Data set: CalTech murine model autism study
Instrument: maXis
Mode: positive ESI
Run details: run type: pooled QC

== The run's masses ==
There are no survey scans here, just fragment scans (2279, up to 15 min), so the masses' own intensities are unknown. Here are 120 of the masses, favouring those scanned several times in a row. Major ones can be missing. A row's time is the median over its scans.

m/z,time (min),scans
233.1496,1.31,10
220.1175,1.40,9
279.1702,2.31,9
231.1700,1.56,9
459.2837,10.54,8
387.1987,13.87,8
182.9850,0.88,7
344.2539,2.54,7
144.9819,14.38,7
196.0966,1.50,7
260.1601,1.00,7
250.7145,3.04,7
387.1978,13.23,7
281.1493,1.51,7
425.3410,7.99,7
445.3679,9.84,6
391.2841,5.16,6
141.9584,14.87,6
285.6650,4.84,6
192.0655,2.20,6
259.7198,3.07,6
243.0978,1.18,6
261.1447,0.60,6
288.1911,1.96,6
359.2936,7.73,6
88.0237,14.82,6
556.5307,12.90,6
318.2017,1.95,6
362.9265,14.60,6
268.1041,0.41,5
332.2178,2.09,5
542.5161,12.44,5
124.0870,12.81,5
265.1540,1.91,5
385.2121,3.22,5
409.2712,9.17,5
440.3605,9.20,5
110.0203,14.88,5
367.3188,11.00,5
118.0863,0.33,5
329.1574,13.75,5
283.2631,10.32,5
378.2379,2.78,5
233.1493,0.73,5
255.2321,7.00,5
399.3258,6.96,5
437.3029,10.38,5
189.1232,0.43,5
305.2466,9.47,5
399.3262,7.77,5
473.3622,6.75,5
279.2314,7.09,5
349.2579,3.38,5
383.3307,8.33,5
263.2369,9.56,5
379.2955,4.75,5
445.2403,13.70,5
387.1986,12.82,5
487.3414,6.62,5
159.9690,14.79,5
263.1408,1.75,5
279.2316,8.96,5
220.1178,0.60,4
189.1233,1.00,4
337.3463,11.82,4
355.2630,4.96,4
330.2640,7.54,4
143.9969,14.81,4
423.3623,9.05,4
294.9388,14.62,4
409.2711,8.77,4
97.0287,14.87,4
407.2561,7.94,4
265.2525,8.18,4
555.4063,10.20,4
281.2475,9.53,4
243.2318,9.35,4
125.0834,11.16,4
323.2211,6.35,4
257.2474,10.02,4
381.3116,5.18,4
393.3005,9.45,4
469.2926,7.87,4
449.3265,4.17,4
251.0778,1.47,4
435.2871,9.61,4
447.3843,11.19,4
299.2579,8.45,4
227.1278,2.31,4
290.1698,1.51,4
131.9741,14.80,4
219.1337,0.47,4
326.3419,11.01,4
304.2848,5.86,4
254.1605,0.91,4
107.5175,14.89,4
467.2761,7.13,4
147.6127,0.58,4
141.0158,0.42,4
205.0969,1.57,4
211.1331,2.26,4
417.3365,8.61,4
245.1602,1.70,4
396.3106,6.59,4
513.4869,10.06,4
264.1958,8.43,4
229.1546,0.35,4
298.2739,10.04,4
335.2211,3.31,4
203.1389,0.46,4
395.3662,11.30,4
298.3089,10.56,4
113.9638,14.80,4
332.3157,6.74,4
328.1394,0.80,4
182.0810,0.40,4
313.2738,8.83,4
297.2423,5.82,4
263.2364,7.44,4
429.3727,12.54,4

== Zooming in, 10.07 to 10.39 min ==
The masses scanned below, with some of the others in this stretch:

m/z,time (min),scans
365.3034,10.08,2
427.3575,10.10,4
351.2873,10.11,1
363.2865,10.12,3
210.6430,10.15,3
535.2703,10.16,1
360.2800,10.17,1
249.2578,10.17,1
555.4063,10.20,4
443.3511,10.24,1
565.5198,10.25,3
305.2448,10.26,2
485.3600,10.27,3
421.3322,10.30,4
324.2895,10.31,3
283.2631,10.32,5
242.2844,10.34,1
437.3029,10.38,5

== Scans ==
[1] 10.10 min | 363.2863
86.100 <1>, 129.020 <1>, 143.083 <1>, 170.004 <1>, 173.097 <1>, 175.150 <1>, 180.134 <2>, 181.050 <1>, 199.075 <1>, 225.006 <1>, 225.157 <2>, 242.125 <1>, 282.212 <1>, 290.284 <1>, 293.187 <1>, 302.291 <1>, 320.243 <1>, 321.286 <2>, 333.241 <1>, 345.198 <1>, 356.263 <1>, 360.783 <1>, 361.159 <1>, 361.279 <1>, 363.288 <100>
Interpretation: The ion is C21H40NaO3+. Another ion of the same compound would help confirm this.

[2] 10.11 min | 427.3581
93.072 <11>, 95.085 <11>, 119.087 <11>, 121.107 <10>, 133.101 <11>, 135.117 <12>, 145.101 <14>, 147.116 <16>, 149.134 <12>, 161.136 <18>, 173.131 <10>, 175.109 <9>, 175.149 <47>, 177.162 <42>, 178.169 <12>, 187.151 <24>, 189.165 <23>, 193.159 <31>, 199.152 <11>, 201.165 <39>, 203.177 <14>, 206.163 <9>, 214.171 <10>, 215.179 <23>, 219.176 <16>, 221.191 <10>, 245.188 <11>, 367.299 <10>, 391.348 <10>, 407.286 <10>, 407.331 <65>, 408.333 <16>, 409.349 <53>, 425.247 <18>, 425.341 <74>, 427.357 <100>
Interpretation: The ion is C29H47O2+. This scan alone may not settle the call.

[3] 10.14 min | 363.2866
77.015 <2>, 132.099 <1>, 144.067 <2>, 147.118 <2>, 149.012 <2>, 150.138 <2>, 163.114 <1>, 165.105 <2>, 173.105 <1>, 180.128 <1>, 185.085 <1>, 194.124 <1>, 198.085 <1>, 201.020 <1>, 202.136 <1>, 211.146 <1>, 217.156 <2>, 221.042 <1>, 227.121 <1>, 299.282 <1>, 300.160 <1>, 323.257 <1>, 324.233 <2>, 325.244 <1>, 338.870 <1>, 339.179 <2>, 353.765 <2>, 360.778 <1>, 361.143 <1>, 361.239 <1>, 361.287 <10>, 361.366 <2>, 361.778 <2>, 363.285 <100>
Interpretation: The ion is C21H40NaO3+. Another ion of the same compound would help confirm this.

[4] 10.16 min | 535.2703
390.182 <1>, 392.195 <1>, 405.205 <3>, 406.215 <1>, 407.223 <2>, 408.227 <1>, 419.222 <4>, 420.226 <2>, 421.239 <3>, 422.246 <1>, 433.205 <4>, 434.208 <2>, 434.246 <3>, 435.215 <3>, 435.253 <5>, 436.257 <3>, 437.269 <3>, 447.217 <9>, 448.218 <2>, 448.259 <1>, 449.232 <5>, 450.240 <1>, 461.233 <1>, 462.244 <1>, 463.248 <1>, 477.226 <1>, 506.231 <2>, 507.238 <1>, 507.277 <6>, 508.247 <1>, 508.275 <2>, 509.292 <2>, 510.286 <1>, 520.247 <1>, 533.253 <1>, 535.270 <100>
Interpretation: Best ion formula, uncertain: C33H35N4O3+.
Annotated peaks:
- 390.182 = C23H24N3O3+
- 405.205 = C24H27N3O3+•
- 407.223 = C27H27N4+
- 419.222 = C28H27N4+
- 421.239 = C28H29N4+
- 433.205 = C30H27NO2+•
- 435.253 = C29H31N4+
- 437.269 = C29H33N4+ (C4H2O3 lost)
- 447.217 = C29H27N4O+ (C4H8O2 lost)
- 449.232 = C29H29N4O+ (C4H6O2 lost)
- 450.240 = C29H30N4O+•
- 461.233 = C30H29N4O+ (C3H6O2 lost)
- 462.244 = C32H32NO2+ (CH3N3O lost)
- 463.248 = C30H31N4O+ (C3H4O2 lost)
- 506.231 = C31H30N4O3+•
- 507.238 = C31H31N4O3+ (C2H4 lost)
- 507.277 = C32H35N4O2+ (CO lost)
- 508.247 = C31H32N4O3+•
- 535.270 = C33H35N4O3+ precursor

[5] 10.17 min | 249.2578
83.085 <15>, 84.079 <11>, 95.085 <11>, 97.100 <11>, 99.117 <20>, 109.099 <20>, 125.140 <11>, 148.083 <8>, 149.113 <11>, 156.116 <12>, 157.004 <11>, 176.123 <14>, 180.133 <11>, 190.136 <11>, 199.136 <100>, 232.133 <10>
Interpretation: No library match. Formula: undetermined. Low-mass fragments fit 99.117 C7H15+, 95.085 C7H11+, 83.085 C6H11+.

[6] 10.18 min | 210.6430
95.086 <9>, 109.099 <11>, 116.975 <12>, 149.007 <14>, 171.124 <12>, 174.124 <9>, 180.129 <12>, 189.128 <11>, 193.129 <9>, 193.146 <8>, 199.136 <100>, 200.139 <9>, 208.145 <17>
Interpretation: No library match. Formula: undetermined.

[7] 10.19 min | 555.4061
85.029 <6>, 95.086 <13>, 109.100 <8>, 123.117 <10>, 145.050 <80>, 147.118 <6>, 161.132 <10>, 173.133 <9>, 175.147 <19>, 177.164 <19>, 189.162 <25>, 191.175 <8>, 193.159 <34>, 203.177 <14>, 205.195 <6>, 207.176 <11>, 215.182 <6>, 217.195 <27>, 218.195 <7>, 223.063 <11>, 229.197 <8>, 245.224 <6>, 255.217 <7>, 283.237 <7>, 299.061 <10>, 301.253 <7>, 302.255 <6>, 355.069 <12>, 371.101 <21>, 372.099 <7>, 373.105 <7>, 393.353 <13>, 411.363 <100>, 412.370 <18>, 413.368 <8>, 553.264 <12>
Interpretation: Best ion formula, uncertain: C35H55O5+.
Annotated peaks:
- 85.029 = C4H5O2+
- 95.086 = C7H11+
- 123.117 = C9H15+
- 145.050 = C6H9O4+
- 147.118 = C11H15+
- 161.132 = C12H17+
- 173.133 = C13H17+
- 177.164 = C13H21+
- 193.159 = C13H21O+
- 205.195 = C15H25+
- 217.195 = C16H25+
- 301.253 = C21H33O+
- 393.353 = C29H45+
- 411.363 = C29H47O+
- 412.370 = C29H48O+•

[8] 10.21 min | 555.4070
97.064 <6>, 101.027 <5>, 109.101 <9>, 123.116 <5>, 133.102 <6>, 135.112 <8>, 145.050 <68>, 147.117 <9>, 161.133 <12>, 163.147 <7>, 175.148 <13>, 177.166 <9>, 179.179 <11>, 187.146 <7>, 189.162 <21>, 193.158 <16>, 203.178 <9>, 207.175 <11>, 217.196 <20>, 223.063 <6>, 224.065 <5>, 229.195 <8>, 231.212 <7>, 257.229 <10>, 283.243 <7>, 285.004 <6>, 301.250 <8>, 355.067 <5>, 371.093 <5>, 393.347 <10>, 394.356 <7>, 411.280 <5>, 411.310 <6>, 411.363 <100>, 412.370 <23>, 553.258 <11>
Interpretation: Best ion formula, uncertain: C35H55O5+.
Annotated peaks:
- 97.064 = C6H9O+
- 109.101 = C8H13+
- 133.102 = C10H13+
- 145.050 = C6H9O4+
- 147.117 = C11H15+
- 161.133 = C12H17+
- 175.148 = C13H19+
- 179.179 = C13H23+
- 207.175 = C14H23O+
- 217.196 = C16H25+
- 229.195 = C17H25+
- 231.212 = C17H27+
- 283.243 = C21H31+
- 411.310 = C24H43O5+
- 411.363 = C29H47O+
- 412.370 = C29H48O+•

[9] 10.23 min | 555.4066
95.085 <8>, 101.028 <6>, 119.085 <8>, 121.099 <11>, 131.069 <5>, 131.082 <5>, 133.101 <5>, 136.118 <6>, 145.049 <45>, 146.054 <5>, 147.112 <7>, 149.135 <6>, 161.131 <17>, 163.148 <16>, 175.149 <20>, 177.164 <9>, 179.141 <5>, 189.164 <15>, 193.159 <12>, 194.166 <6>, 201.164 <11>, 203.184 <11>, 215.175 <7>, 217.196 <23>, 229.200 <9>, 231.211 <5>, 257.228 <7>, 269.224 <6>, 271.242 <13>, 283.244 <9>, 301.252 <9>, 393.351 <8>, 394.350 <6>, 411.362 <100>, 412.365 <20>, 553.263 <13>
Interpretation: Best ion formula, uncertain: C35H55O5+.
Annotated peaks:
- 95.085 = C7H11+
- 119.085 = C9H11+
- 133.101 = C10H13+
- 145.049 = C6H9O4+
- 163.148 = C12H19+
- 175.149 = C13H19+
- 177.164 = C13H21+
- 189.164 = C14H21+
- 193.159 = C13H21O+
- 201.164 = C15H21+
- 217.196 = C16H25+
- 231.211 = C17H27+
- 271.242 = C20H31+
- 301.252 = C21H33O+
- 393.351 = C29H45+
- 411.362 = C29H47O+

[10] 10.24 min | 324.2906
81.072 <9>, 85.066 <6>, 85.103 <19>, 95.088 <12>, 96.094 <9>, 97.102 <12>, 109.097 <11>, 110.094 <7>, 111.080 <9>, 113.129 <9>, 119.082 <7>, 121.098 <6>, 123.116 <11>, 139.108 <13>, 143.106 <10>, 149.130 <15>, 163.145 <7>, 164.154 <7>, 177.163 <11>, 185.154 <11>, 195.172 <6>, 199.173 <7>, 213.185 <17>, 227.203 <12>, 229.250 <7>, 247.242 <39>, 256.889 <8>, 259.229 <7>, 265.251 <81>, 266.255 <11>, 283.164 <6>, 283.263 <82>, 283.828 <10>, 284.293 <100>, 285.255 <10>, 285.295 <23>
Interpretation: Best ion formula, uncertain: C20H38NO2+. This scan alone may not settle the call.

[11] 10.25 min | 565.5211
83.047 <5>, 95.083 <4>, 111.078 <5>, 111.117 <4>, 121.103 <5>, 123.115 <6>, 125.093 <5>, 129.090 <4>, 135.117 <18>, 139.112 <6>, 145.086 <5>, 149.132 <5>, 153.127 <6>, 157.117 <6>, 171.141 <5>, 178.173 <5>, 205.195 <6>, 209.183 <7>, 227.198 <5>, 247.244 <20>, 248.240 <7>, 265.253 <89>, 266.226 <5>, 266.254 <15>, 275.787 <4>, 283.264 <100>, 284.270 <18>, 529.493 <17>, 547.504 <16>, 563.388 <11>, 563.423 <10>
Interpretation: The ion is C36H69O4+. This scan alone may not settle the call.
Annotated peaks:
- 111.117 = C8H15+
- 135.117 = C10H15+
- 139.112 = C9H15O+
- 145.086 = C7H13O3+
- 149.132 = C11H17+
- 153.127 = C10H17O+
- 205.195 = C15H25+
- 265.253 = C18H33O+
- 283.264 = C18H35O2+

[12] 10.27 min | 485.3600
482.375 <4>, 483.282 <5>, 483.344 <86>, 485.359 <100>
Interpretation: Best ion formula, uncertain: C29H50NaO4+.

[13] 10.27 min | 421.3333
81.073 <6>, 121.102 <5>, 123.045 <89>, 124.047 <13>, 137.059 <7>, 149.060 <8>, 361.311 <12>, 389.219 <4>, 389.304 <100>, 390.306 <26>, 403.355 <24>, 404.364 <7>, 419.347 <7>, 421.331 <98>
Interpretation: Best ion formula, uncertain: C26H45O4+. This scan alone may not settle the call.
Annotated peaks:
- 123.045 = C7H7O2+
- 137.059 = C8H9O2+
- 149.060 = C9H9O2+
- 361.311 = C24H41O2+ (C2H4O2 lost)
- 389.304 = C25H41O3+ (CH4O lost)
- 421.331 = C26H45O4+ precursor

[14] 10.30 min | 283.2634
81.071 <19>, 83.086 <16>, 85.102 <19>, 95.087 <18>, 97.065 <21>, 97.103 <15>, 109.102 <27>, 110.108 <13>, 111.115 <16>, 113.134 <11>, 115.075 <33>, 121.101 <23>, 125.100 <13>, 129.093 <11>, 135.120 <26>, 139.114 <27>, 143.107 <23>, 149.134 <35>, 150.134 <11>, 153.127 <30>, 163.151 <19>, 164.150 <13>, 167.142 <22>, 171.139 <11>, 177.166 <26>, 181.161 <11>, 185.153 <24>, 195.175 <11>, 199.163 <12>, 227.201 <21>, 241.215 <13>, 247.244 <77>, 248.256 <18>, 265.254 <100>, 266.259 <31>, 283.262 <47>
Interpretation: The ion is C18H35O2+.

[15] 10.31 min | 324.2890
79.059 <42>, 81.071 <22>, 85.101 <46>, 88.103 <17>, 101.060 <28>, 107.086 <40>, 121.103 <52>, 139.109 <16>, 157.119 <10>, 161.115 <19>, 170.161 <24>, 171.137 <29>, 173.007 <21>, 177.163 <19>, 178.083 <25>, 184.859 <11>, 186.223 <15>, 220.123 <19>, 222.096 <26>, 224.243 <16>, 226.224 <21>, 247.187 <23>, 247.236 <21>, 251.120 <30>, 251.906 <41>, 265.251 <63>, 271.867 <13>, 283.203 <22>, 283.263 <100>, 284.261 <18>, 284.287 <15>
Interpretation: The ion is C20H38NO2+.

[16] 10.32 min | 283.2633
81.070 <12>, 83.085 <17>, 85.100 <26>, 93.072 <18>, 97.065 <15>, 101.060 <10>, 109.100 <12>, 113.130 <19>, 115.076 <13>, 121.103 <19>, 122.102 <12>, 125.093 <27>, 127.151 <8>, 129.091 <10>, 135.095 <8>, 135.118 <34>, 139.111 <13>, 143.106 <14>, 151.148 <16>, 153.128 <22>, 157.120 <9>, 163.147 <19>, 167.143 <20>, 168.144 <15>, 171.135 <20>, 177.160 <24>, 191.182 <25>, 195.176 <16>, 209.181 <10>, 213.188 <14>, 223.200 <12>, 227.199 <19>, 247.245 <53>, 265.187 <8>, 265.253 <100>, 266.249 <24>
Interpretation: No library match. Formula: undetermined. Losses from the precursor: H2O to 265.253. Low-mass fragments fit 167.143 C11H19O+, 153.128 C10H17O+, 151.148 C11H19+, 129.091 C7H13O2+, 115.076 C6H11O2+, 101.060 C5H9O2+, 97.065 C6H9O+, 81.070 C6H9+.

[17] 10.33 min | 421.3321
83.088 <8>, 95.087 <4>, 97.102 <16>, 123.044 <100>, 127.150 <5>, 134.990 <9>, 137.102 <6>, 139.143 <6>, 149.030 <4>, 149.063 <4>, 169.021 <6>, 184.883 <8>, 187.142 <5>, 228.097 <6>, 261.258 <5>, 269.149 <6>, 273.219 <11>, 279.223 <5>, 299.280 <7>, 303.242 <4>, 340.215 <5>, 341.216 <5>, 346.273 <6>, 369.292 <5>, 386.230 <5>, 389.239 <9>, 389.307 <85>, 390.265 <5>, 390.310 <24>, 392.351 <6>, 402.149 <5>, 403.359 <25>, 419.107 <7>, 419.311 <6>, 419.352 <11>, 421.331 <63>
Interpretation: Best ion formula, uncertain: C26H45O4+.
Annotated peaks:
- 97.102 = C7H13+
- 123.044 = C7H7O2+
- 261.258 = C19H33+
- 389.307 = C25H41O3+ (CH4O lost)
- 421.331 = C26H45O4+ precursor

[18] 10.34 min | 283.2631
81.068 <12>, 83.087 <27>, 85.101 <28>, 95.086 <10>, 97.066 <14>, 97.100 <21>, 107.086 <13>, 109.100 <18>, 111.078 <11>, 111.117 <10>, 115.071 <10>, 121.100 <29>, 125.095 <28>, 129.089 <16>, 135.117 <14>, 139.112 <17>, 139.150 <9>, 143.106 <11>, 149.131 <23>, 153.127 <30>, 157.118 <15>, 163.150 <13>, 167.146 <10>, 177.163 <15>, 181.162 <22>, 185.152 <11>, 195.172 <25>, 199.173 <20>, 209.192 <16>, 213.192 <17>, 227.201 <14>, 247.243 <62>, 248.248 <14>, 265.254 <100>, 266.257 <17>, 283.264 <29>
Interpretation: The ion is C18H35O2+. This scan alone may not settle the call.

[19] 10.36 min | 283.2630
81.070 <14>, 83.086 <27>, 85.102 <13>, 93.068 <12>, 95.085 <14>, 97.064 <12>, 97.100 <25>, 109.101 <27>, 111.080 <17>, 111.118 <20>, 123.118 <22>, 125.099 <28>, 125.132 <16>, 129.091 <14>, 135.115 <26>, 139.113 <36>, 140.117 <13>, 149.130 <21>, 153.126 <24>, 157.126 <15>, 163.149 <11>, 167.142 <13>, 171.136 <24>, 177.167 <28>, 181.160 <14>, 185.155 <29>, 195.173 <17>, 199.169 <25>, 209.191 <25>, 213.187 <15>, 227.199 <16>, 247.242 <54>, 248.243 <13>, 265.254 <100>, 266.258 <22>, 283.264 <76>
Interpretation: Ion C18H35O2+, likely [M+H]+ of C18H34O2; structure open.
Annotated peaks:
- 81.070 = C6H9+
- 83.086 = C6H11+
- 85.102 = C6H13+
- 97.064 = C6H9O+
- 97.100 = C7H13+
- 109.101 = C8H13+
- 111.080 = C7H11O+
- 111.118 = C8H15+
- 125.132 = C9H17+
- 129.091 = C7H13O2+
- 139.113 = C9H15O+
- 153.126 = C10H17O+
- 199.169 = C12H23O2+ (C6H12 lost)
- 247.242 = C18H31+ (2 H2O lost)
- 265.254 = C18H33O+ (H2O lost)
- 283.264 = C18H35O2+ precursor

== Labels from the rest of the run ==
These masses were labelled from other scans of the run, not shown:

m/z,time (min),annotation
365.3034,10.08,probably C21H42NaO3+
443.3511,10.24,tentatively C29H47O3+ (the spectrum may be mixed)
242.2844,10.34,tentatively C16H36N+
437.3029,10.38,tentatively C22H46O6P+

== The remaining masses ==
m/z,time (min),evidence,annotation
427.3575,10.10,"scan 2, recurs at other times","probably C29H47O2+ (perhaps background, or a peak's tail)"
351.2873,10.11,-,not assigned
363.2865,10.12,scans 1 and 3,probably C21H40NaO3+
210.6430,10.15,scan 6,not assigned
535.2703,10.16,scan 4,tentatively C33H35N4O3+
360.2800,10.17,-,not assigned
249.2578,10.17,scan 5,not assigned
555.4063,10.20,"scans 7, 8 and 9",tentatively C35H55O5+
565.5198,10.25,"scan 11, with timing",probably [2M+H]+ of the molecule that gives 283.2631 (C18H34O2)
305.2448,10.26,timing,probably [M+Na]+ of the molecule that gives 283.2631 (C18H34O2)
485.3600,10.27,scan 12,tentatively C29H50NaO4+
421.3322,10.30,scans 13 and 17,tentatively C26H45O4+
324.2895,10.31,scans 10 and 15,tentatively C20H38NO2+
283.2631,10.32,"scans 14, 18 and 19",probably C18H34O2 [M+H]+

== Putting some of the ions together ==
- At 10.32 min, 3 masses probably come from one molecule, C18H34O2: 283.2631 [M+H]+, 305.2448 [M+Na]+ and 565.5198 [2M+H]+.